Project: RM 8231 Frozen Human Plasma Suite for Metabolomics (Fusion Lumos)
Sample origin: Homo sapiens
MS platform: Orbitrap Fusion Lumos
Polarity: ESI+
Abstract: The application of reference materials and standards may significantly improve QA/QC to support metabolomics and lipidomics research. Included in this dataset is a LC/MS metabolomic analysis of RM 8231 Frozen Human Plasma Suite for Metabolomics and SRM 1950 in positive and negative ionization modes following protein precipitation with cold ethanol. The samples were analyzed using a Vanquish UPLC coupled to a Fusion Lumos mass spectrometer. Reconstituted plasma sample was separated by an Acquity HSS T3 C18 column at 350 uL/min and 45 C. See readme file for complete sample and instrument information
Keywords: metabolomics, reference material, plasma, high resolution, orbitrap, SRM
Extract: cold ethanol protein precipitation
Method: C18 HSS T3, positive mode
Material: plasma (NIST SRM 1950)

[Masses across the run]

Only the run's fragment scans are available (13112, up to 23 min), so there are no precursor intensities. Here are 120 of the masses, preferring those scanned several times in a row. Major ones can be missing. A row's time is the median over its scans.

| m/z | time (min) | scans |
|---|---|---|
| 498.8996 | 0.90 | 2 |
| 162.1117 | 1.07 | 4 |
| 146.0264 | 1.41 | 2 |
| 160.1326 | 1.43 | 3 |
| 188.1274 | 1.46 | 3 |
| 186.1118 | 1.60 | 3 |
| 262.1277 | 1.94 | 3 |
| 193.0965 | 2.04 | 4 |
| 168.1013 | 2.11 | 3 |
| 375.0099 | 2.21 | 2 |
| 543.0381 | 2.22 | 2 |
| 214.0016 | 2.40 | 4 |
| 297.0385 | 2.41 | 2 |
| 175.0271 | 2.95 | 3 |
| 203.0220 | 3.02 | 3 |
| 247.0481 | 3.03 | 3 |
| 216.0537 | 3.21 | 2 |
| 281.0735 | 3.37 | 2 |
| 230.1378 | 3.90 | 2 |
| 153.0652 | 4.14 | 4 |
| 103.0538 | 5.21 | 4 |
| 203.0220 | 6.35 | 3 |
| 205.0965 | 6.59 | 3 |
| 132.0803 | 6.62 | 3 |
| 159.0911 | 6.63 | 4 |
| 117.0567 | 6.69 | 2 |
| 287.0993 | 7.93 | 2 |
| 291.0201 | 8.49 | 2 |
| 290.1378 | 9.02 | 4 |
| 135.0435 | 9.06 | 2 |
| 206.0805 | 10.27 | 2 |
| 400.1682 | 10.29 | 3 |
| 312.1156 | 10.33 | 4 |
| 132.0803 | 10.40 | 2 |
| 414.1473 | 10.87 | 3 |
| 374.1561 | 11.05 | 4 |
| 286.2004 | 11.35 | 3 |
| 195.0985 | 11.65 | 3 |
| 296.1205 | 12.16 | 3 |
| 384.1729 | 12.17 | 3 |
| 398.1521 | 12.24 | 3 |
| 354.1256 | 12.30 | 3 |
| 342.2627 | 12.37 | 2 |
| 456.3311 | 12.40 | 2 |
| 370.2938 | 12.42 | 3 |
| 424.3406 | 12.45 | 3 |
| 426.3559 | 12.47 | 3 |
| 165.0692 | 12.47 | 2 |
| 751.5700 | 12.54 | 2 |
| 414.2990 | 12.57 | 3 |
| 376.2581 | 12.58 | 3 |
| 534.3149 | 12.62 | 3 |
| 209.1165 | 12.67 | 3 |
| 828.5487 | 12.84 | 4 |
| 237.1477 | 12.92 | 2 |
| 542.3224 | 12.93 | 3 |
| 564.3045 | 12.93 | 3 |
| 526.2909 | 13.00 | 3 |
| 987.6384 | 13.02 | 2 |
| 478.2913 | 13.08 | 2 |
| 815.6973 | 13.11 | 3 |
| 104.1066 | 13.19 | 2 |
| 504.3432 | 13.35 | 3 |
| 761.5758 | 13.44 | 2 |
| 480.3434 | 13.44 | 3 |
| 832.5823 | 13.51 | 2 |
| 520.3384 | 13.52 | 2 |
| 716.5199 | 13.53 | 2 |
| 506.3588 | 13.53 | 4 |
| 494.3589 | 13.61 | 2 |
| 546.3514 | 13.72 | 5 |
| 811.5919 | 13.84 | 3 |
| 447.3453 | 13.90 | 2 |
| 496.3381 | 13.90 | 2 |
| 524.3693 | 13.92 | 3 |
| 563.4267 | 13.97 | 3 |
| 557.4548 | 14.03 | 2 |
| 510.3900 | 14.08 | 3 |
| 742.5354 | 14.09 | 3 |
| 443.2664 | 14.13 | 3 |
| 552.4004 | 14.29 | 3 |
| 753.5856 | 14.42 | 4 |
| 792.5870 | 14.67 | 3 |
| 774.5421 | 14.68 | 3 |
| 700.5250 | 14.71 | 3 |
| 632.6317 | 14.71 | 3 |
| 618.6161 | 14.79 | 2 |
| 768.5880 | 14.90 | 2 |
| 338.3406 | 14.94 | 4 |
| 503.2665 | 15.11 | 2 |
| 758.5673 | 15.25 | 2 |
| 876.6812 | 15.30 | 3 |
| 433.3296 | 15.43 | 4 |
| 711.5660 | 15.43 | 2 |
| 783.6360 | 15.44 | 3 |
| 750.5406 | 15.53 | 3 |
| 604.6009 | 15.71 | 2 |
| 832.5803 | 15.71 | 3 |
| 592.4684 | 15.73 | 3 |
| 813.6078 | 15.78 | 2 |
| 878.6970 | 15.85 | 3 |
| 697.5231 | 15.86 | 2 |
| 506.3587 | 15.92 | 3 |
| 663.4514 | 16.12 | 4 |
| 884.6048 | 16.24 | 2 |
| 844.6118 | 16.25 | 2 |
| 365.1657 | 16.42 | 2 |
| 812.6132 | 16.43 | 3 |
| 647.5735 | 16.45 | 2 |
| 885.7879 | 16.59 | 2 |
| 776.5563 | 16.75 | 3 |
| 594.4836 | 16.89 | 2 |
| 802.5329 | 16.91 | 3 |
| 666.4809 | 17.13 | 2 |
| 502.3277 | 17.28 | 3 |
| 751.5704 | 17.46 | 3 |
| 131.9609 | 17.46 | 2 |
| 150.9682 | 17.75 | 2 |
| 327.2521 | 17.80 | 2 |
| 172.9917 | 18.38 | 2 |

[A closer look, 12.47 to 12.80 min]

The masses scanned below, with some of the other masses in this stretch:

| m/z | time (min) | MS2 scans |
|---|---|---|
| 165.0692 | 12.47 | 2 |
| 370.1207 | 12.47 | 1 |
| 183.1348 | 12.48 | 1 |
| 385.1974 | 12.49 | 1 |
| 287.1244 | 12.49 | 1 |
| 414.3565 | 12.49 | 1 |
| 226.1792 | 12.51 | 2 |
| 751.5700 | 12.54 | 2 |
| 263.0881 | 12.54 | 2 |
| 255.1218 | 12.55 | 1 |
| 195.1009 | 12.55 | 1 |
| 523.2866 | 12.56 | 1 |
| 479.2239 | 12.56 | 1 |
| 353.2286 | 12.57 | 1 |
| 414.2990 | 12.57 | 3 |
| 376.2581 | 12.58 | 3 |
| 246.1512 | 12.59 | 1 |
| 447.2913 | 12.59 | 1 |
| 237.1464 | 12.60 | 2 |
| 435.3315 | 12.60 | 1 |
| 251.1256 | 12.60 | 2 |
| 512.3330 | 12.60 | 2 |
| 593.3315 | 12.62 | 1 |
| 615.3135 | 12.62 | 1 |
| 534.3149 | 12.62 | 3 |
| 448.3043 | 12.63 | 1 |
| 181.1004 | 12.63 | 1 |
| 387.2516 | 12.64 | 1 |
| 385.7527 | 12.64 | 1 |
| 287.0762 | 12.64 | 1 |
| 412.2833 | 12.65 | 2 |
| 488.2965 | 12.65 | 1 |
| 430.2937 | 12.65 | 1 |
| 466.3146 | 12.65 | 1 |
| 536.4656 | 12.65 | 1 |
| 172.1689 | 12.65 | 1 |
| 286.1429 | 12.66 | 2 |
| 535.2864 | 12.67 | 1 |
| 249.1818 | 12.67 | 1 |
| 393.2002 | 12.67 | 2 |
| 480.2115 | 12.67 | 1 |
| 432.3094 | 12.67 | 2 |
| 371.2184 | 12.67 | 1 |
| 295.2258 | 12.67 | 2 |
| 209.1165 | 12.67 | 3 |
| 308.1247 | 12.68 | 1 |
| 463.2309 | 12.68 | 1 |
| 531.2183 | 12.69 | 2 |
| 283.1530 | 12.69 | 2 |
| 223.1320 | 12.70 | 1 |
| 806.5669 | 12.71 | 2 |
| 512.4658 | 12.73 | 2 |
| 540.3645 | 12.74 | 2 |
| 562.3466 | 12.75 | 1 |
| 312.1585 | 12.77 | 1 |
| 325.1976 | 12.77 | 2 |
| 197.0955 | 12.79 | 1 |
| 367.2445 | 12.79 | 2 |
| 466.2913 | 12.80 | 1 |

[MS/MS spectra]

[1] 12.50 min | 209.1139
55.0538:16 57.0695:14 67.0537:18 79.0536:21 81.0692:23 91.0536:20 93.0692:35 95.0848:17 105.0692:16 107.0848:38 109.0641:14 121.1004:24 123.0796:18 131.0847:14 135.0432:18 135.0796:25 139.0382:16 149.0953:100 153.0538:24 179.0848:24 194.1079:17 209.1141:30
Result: Best ion formula, uncertain: C10H18NaO3+. The call may need more than this one scan. Estimated probability 0.74.
Annotated peaks:
- 209.1141 = C10H18NaO3+ precursor
- 149.0953 = C10H13O+
- 135.0796 = C9H11O+
- 131.0847 = C10H11+
- 123.0796 = C8H11O+
- 121.1004 = C9H13+
- 109.0641 = C7H9O+
- 107.0848 = C8H11+
- 105.0692 = C8H9+
- 95.0848 = C7H11+
- 93.0692 = C7H9+
- 91.0536 = C7H7+
- 81.0692 = C6H9+
- 79.0536 = C6H7+
- 67.0537 = C5H7+
- 57.0695 = C4H9+
- 55.0538 = C4H7+

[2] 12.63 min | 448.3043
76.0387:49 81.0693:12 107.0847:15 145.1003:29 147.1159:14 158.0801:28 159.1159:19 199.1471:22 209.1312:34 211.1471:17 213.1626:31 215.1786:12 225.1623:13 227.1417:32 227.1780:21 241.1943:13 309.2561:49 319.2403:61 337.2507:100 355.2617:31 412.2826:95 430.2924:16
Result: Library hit: glycocholic acid; C26H43NO6; [M+H-H2O]+; CC(CCC(O)=NCC(=O)O)C1CCC2C3C(O)CC4CC(O)CCC4(C)C3CC(O)C12C. Stereochemistry is not determined.
Annotated peaks:
- 430.2924 = C26H40NO4+ (loss of H2O)
- 412.2826 = C26H38NO3+ (loss of 2 H2O)
- 355.2617 = C24H35O2+ (loss of C2H7NO3)
- 337.2507 = C24H33O+
- 319.2403 = C24H31+
- 309.2561 = C23H33+
- 241.1943 = C18H25+
- 227.1780 = C17H23+
- 227.1417 = C16H19O+
- 225.1623 = C17H21+
- 213.1626 = C16H21+
- 211.1471 = C16H19+
- 209.1312 = C16H17+
- 199.1471 = C15H19+
- 159.1159 = C12H15+
- 158.0801 = C7H12NO3+ (piece *C(C)CCC(O)=NCC(=O)O)
- 147.1159 = C11H15+
- 145.1003 = C11H13+
- 107.0847 = C8H11+
- 81.0693 = C6H9+
- 76.0387 = C2H6NO2+

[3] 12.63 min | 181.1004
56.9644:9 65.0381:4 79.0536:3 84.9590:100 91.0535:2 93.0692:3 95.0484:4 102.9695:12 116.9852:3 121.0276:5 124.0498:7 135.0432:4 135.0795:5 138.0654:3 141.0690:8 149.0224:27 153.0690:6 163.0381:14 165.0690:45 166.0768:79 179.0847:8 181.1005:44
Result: Best ion formula, uncertain: C14H13+.

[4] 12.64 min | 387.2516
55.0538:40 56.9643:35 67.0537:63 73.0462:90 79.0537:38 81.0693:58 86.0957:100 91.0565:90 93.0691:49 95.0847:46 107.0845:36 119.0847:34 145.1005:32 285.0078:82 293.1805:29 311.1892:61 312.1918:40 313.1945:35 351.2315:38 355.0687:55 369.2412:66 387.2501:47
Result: Low-mass fragments fit 145.1005 C11H13+, 119.0847 C9H11+, 107.0845 C8H11+, 95.0847 C7H11+, 93.0691 C7H9+, 86.0957 C5H12N+, 81.0693 C6H9+, 79.0537 C6H7+, 67.0537 C5H7+, 55.0538 C4H7+.

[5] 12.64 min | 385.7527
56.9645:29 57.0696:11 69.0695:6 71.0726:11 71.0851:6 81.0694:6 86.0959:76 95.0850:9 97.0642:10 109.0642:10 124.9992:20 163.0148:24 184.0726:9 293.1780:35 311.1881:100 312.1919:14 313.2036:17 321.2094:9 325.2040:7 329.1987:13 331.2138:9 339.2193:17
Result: Low-mass fragments fit 109.0642 C7H9O+, 97.0642 C6H9O+, 95.0850 C7H11+, 86.0959 C5H12N+, 81.0694 C6H9+, 71.0851 C5H11+, 69.0695 C5H9+, 57.0696 C4H9+.

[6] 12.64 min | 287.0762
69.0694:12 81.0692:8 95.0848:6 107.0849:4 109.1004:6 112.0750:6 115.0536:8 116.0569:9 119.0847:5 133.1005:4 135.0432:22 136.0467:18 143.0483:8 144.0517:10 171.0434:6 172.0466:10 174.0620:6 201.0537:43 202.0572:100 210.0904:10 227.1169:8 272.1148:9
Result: Low-mass fragments fit 112.0750 C6H10NO+, 95.0848 C7H11+, 81.0692 C6H9+, 69.0694 C5H9+.

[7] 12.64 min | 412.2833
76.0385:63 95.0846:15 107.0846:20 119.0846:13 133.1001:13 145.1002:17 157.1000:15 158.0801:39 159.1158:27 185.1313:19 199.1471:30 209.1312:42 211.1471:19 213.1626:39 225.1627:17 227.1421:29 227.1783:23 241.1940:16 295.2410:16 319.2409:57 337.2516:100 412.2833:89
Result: Ion C26H38NO3+, likely [M+H-2H2O]+ of C26H41NO5; structure open. Estimated probability 0.90.
Annotated peaks:
- 412.2833 = C26H38NO3+ precursor
- 295.2410 = C22H31+
- 241.1940 = C18H25+
- 227.1783 = C17H23+
- 227.1421 = C16H19O+
- 225.1627 = C17H21+
- 213.1626 = C16H21+
- 211.1471 = C16H19+
- 209.1312 = C16H17+
- 199.1471 = C15H19+
- 185.1313 = C14H17+
- 159.1158 = C12H15+
- 158.0801 = C7H12NO3+
- 157.1000 = C12H13+
- 145.1002 = C11H13+
- 133.1001 = C10H13+
- 119.0846 = C9H11+
- 107.0846 = C8H11+
- 95.0846 = C7H11+
- 76.0385 = C2H6NO2+

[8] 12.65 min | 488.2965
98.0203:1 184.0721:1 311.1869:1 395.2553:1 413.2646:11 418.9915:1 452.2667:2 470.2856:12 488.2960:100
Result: [M+Na]+ of C26H43NO6; probably glycocholic acid, CC(CCC(=O)NCC(=O)O)C1CCC2C3C(O)CC4CC(O)CCC4(C)C3CC(O)C12C or a near isomer. Estimated probability 0.78.
Annotated peaks:
- 488.2960 = C26H43NNaO6+ precursor
- 470.2856 = C26H41NNaO5+ (loss of H2O)
- 395.2553 = C26H35O3+
- 98.0203 = C2H5NNaO2+
Chance of each structure for C26H43NO6 [M+Na]+:
- 0.37 glycocholic acid, CC(CCC(=O)NCC(=O)O)C1CCC2C3C(O)CC4CC(O)CCC4(C)C3CC(O)C12C
- 0.11 CC(CCC(=O)NCC(=O)O)C1CCC2C3CC(O)C4CC(O)CCC4(C)C3CC(O)C12C
- 0.05 CC(CCC(=O)NCC(=O)O)C1CCC2C3(O)CCC4CC(O)CCC4(C)C3CC(O)C12C
- 0.47 not listed

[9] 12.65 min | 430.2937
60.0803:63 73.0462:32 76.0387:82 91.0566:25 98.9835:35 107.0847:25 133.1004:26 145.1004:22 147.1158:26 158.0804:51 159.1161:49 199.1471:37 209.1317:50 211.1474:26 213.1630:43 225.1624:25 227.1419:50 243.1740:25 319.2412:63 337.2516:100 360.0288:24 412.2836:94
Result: Comes out with scan 2, and the two masses fit one molecule, C26H43NO6, as [M+H-H2O]+ there and [M+H-2H2O]+ here. So this ion is probably C26H40NO4+.
Annotated peaks:
- 227.1419 = C16H19O+
- 225.1624 = C17H21+
- 213.1630 = C16H21+
- 211.1474 = C16H19+
- 209.1317 = C16H17+
- 199.1471 = C15H19+
- 159.1161 = C12H15+
- 158.0804 = C7H12NO3+
- 147.1158 = C11H15+
- 145.1004 = C11H13+
- 133.1004 = C10H13+
- 107.0847 = C8H11+
- 76.0387 = C2H6NO2+
- 60.0803 = C3H10N+

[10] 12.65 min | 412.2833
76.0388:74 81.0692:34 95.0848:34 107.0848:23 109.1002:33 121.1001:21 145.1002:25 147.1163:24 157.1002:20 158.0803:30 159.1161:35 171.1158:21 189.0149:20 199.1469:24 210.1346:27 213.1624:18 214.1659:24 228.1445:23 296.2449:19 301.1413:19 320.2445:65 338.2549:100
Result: Ion formula C26H38NO3+; adduct and structure open. This ion alone may not settle the call. Estimated probability 0.98.
Annotated peaks:
- 213.1624 = C16H21+
- 199.1469 = C15H19+
- 171.1158 = C13H15+
- 159.1161 = C12H15+
- 158.0803 = C7H12NO3+
- 157.1002 = C12H13+
- 147.1163 = C11H15+
- 145.1002 = C11H13+
- 121.1001 = C9H13+
- 109.1002 = C8H13+
- 107.0848 = C8H11+
- 95.0848 = C7H11+
- 81.0692 = C6H9+
- 76.0388 = C2H6NO2+

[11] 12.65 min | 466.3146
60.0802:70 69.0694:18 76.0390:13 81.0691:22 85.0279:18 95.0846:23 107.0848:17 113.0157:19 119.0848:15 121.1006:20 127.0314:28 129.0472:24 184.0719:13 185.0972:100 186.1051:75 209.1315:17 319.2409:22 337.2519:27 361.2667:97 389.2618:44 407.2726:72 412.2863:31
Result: Comes out with scan 8, and the two masses fit one molecule, C26H43NO6, as [M+Na]+ there and [M+H]+ here. The ion is then C26H44NO6+.

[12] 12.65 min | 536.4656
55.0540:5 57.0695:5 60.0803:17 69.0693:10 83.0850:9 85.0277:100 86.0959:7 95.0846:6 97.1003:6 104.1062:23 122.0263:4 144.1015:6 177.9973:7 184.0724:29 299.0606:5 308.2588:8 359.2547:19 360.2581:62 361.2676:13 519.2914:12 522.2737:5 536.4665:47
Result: A weak lead: CAR 26:2, C33H61NO4, [M+H]+. Estimated probability 0.62.
Annotated peaks:
- 536.4665 = C33H62NO4+ precursor
- 144.1015 = C7H14NO2+
- 104.1062 = C5H14NO+
- 97.1003 = C7H13+
- 95.0846 = C7H11+
- 86.0959 = C5H12N+
- 85.0277 = C4H5O2+
- 83.0850 = C6H11+
- 69.0693 = C5H9+
- 60.0803 = C3H10N+
- 57.0695 = C4H9+
- 55.0540 = C4H7+

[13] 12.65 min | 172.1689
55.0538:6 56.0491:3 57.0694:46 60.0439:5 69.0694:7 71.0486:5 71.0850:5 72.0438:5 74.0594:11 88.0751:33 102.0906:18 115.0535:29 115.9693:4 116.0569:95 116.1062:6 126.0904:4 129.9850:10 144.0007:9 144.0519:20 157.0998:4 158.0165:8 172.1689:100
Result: Ion C10H22NO+, likely [M+H]+ of C10H21NO; structure open.

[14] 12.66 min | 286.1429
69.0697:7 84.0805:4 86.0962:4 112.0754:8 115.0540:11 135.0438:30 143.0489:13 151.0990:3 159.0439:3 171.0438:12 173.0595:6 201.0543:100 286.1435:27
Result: Ion formula C17H20NO3+; adduct and structure open. This scan alone may not settle the call.

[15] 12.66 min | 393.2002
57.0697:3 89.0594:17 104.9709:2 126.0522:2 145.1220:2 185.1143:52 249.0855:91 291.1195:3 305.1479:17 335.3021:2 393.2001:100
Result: [M+Na]+ of C16H35O7P; best candidate, uncertain: bis[2-(2-butoxyethoxy)ethyl] hydrogen phosphite, CCCCOCCOCCOP(O)OCCOCCOCCCC. Estimated probability 0.64.
Annotated peaks:
- 393.2001 = C16H35NaO7P+ precursor
- 249.0855 = C8H19NaO5P+
- 185.1143 = C8H18NaO3+
- 89.0594 = C4H9O2+
Chance of each structure for C16H35O7P [M+Na]+:
- 0.64 bis[2-(2-butoxyethoxy)ethyl] hydrogen phosphite, CCCCOCCOCCOP(O)OCCOCCOCCCC
- 0.36 not listed

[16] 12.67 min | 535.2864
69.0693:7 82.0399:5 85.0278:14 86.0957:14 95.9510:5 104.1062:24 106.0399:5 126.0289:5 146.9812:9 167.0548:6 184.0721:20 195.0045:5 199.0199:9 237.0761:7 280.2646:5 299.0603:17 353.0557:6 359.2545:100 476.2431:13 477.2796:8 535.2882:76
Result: Mass differences fit C6H8O6 to 359.2545. Low-mass fragments fit 167.0548 C6H7N4O2+, 104.1062 C5H14NO+, 86.0957 C5H12N+, 85.0278 C4H5O2+, 69.0693 C5H9+.

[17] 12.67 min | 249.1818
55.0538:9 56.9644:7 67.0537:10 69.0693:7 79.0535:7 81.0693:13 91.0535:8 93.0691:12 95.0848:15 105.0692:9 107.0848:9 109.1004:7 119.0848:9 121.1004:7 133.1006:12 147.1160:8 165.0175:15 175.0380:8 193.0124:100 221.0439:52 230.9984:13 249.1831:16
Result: Ion formula C14H26NaO2+; adduct and structure open. This ion alone may not settle the call. Some main peaks are unassigned, so the spectrum may be mixed.

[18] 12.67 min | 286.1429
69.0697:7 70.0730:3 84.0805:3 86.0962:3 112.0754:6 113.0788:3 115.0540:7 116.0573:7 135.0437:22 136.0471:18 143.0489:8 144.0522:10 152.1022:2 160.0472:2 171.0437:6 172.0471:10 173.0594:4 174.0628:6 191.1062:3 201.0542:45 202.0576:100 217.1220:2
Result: Ion formula C17H20NO3+; adduct and structure open. Some main peaks are unassigned, so the spectrum may be mixed.

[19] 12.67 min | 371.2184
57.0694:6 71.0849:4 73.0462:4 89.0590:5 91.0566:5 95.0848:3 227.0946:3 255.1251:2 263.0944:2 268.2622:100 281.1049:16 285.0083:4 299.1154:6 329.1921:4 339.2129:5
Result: Elutes with scan 15, and together they fit one molecule, C16H35O7P, as [M+Na]+ there and [M+H]+ here. The ion is then C16H36O7P+.

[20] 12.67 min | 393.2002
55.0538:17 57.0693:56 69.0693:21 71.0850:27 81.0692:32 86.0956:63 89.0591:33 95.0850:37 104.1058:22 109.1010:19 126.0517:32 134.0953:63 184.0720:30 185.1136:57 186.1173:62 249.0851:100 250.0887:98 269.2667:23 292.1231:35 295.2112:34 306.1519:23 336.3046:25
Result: Low-mass fragments fit 134.0953 C9H12N+, 104.1058 C5H14NO+, 95.0850 C7H11+, 89.0591 C4H9O2+, 86.0956 C5H12N+, 81.0692 C6H9+, 71.0850 C5H11+, 69.0693 C5H9+, 57.0693 C4H9+, 55.0538 C4H7+.

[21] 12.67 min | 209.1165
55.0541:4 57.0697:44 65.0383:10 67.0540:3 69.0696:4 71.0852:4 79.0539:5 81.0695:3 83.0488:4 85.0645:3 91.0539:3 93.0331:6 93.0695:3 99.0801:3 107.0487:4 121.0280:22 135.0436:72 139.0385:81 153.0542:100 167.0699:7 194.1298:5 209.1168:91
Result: Ion C12H17O3+, likely [M+H]+ of C12H16O3; structure open. Estimated probability 0.86.
Annotated peaks:
- 209.1168 = C12H17O3+ precursor
- 167.0699 = C9H11O3+ (loss of C3H6)
- 153.0542 = C8H9O3+ (loss of C4H8)
- 139.0385 = C7H7O3+ (loss of C5H10)
- 135.0436 = C8H7O2+ (loss of C4H10O)
- 121.0280 = C7H5O2+ (loss of C5H12O)
- 107.0487 = C7H7O+
- 93.0331 = C6H5O+
- 79.0539 = C6H7+
- 71.0852 = C5H11+
- 65.0383 = C5H5+
- 57.0697 = C4H9+
- 55.0541 = C4H7+

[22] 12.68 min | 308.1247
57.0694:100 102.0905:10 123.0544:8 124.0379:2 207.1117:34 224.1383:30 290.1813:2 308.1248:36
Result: [M+Na]+ of C17H19NO3, probably Piperine, O=C(C=CC=Cc1ccc2c(c1)OCO2)N1CCCCC1. Estimated probability 0.80.
Annotated peaks:
- 308.1248 = C17H19NNaO3+ precursor
- 102.0905 = C5H12NO+
- 57.0694 = C4H9+
Chance of each structure for C17H19NO3 [M+Na]+:
- 0.80 Piperine, O=C(C=CC=Cc1ccc2c(c1)OCO2)N1CCCCC1
- 0.20 not listed

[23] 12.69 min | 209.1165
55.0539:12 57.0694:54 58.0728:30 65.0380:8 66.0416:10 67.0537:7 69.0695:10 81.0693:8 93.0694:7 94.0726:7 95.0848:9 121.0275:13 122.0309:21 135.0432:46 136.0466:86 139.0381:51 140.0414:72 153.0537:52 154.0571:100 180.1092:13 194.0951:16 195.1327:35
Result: Best ion formula, uncertain: C12H17O3+. Some main peaks are unassigned, so the spectrum may be mixed.

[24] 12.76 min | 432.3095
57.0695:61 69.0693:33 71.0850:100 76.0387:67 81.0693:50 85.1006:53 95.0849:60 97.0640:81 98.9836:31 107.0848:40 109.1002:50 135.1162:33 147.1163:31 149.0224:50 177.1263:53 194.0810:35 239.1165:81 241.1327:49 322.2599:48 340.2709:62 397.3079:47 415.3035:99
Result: Best ion formula, uncertain: C26H42NO4+. Estimated probability 0.70.
Annotated peaks:
- 177.1263 = C12H17O+
- 149.0224 = C8H5O3+
- 147.1163 = C11H15+
- 135.1162 = C10H15+
- 109.1002 = C8H13+
- 107.0848 = C8H11+
- 97.0640 = C6H9O+
- 95.0849 = C7H11+
- 85.1006 = C6H13+
- 81.0693 = C6H9+
- 76.0387 = C2H6NO2+
- 71.0850 = C5H11+
- 69.0693 = C5H9+
- 57.0695 = C4H9+

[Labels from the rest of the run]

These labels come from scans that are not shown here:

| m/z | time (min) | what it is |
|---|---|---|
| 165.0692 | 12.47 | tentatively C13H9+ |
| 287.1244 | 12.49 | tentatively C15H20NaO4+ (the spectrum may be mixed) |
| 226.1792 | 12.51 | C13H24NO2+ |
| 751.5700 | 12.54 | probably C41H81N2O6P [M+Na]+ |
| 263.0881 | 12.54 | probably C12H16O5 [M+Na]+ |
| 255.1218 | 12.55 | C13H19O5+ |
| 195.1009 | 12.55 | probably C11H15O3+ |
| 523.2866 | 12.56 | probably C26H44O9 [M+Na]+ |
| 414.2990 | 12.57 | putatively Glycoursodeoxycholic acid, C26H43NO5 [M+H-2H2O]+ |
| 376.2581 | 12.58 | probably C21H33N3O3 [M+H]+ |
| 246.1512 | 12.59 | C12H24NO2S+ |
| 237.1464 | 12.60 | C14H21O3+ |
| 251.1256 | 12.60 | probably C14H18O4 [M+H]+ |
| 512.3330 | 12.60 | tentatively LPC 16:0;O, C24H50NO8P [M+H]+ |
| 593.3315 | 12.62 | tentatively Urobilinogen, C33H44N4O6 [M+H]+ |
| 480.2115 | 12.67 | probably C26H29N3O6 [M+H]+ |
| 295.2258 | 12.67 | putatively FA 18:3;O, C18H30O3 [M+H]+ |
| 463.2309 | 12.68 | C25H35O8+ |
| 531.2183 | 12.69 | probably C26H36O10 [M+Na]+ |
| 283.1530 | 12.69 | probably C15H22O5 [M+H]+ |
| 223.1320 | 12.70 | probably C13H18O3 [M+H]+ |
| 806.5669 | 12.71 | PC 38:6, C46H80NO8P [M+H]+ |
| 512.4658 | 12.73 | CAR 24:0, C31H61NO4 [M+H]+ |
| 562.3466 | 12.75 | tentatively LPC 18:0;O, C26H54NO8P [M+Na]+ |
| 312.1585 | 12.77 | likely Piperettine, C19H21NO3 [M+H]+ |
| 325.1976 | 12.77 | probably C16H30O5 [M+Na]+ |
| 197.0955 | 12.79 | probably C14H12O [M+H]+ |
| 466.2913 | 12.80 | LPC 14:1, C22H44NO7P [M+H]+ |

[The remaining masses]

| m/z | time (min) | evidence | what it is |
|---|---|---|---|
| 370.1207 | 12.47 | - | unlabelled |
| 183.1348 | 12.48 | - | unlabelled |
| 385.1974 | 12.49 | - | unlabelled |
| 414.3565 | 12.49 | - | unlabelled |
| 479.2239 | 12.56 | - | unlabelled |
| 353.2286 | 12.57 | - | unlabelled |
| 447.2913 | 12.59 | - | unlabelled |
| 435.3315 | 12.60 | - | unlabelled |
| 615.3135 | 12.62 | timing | probably [M+Na]+ of the molecule that gives 593.3315 (tentatively Urobilinogen) |
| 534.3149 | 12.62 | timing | probably [M+Na]+ of the molecule that gives 512.3330 (tentatively LPC 16:0;O) |
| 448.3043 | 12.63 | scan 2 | putatively glycocholic acid, C26H43NO6 [M+H-H2O]+ |
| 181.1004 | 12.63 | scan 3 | tentatively C14H13+ |
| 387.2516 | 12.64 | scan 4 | unlabelled |
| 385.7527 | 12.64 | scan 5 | unlabelled |
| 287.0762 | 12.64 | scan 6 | unlabelled |
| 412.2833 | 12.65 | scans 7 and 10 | probably C26H41NO5 [M+H-2H2O]+ |
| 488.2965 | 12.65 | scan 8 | likely glycocholic acid or an isomer, C26H43NO6 [M+Na]+ |
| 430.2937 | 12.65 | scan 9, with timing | probably [M+H-2H2O]+ of the molecule that gives 448.3043 (putatively glycocholic acid) |
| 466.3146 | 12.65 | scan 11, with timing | probably [M+H]+ of the molecule that gives 488.2965 (likely glycocholic acid or an isomer) |
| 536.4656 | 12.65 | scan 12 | tentatively CAR 26:2, C33H61NO4 [M+H]+ |
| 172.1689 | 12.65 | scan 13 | probably C10H21NO [M+H]+ |
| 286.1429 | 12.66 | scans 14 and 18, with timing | probably [M+H]+ of the molecule that gives 308.1247 (likely Piperine) |
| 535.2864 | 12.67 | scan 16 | unlabelled |
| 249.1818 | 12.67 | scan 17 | probably C14H26NaO2+ (the spectrum may be mixed) |
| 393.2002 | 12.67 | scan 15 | tentatively bis[2-(2-butoxyethoxy)ethyl] hydrogen phosphite, C16H35O7P [M+Na]+ |
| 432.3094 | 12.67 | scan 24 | tentatively C26H42NO4+ |
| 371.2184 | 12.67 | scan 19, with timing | probably [M+H]+ of the molecule that gives 393.2002 (C16H35O7P) |
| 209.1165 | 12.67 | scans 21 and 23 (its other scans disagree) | probably C12H16O3 [M+H]+ |
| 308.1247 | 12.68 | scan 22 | likely Piperine, C17H19NO3 [M+Na]+ |
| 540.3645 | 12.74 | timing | probably [M+H]+ of the molecule that gives 562.3466 (tentatively LPC 18:0;O) |
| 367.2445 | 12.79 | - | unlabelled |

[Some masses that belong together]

- At 12.60 min, 2 masses probably come from one molecule, tentatively LPC 16:0;O (C24H50NO8P): 512.3330 [M+H]+ and 534.3149 [M+Na]+.
- At 12.62 min, 2 masses probably come from one molecule, tentatively Urobilinogen (C33H44N4O6): 593.3315 [M+H]+ and 615.3135 [M+Na]+.
- At 12.63 min, 2 masses probably come from one molecule, putatively glycocholic acid (C26H43NO6): 448.3043 [M+H-H2O]+ and 430.2937 [M+H-2H2O]+.
- At 12.65 min, 2 masses probably come from one molecule, likely glycocholic acid or an isomer (C26H43NO6): 488.2965 [M+Na]+ and 466.3146 [M+H]+.
- At 12.67 min, 2 masses probably come from one molecule, tentatively bis[2-(2-butoxyethoxy)ethyl] hydrogen phosphite (C16H35O7P): 393.2002 [M+Na]+ and 371.2184 [M+H]+.
- At 12.68 min, 2 masses probably come from one molecule, likely Piperine (C17H19NO3): 308.1247 [M+Na]+ and 286.1429 [M+H]+.
- At 12.75 min, 2 masses probably come from one molecule, tentatively LPC 18:0;O (C26H54NO8P): 562.3466 [M+Na]+ and 540.3645 [M+H]+.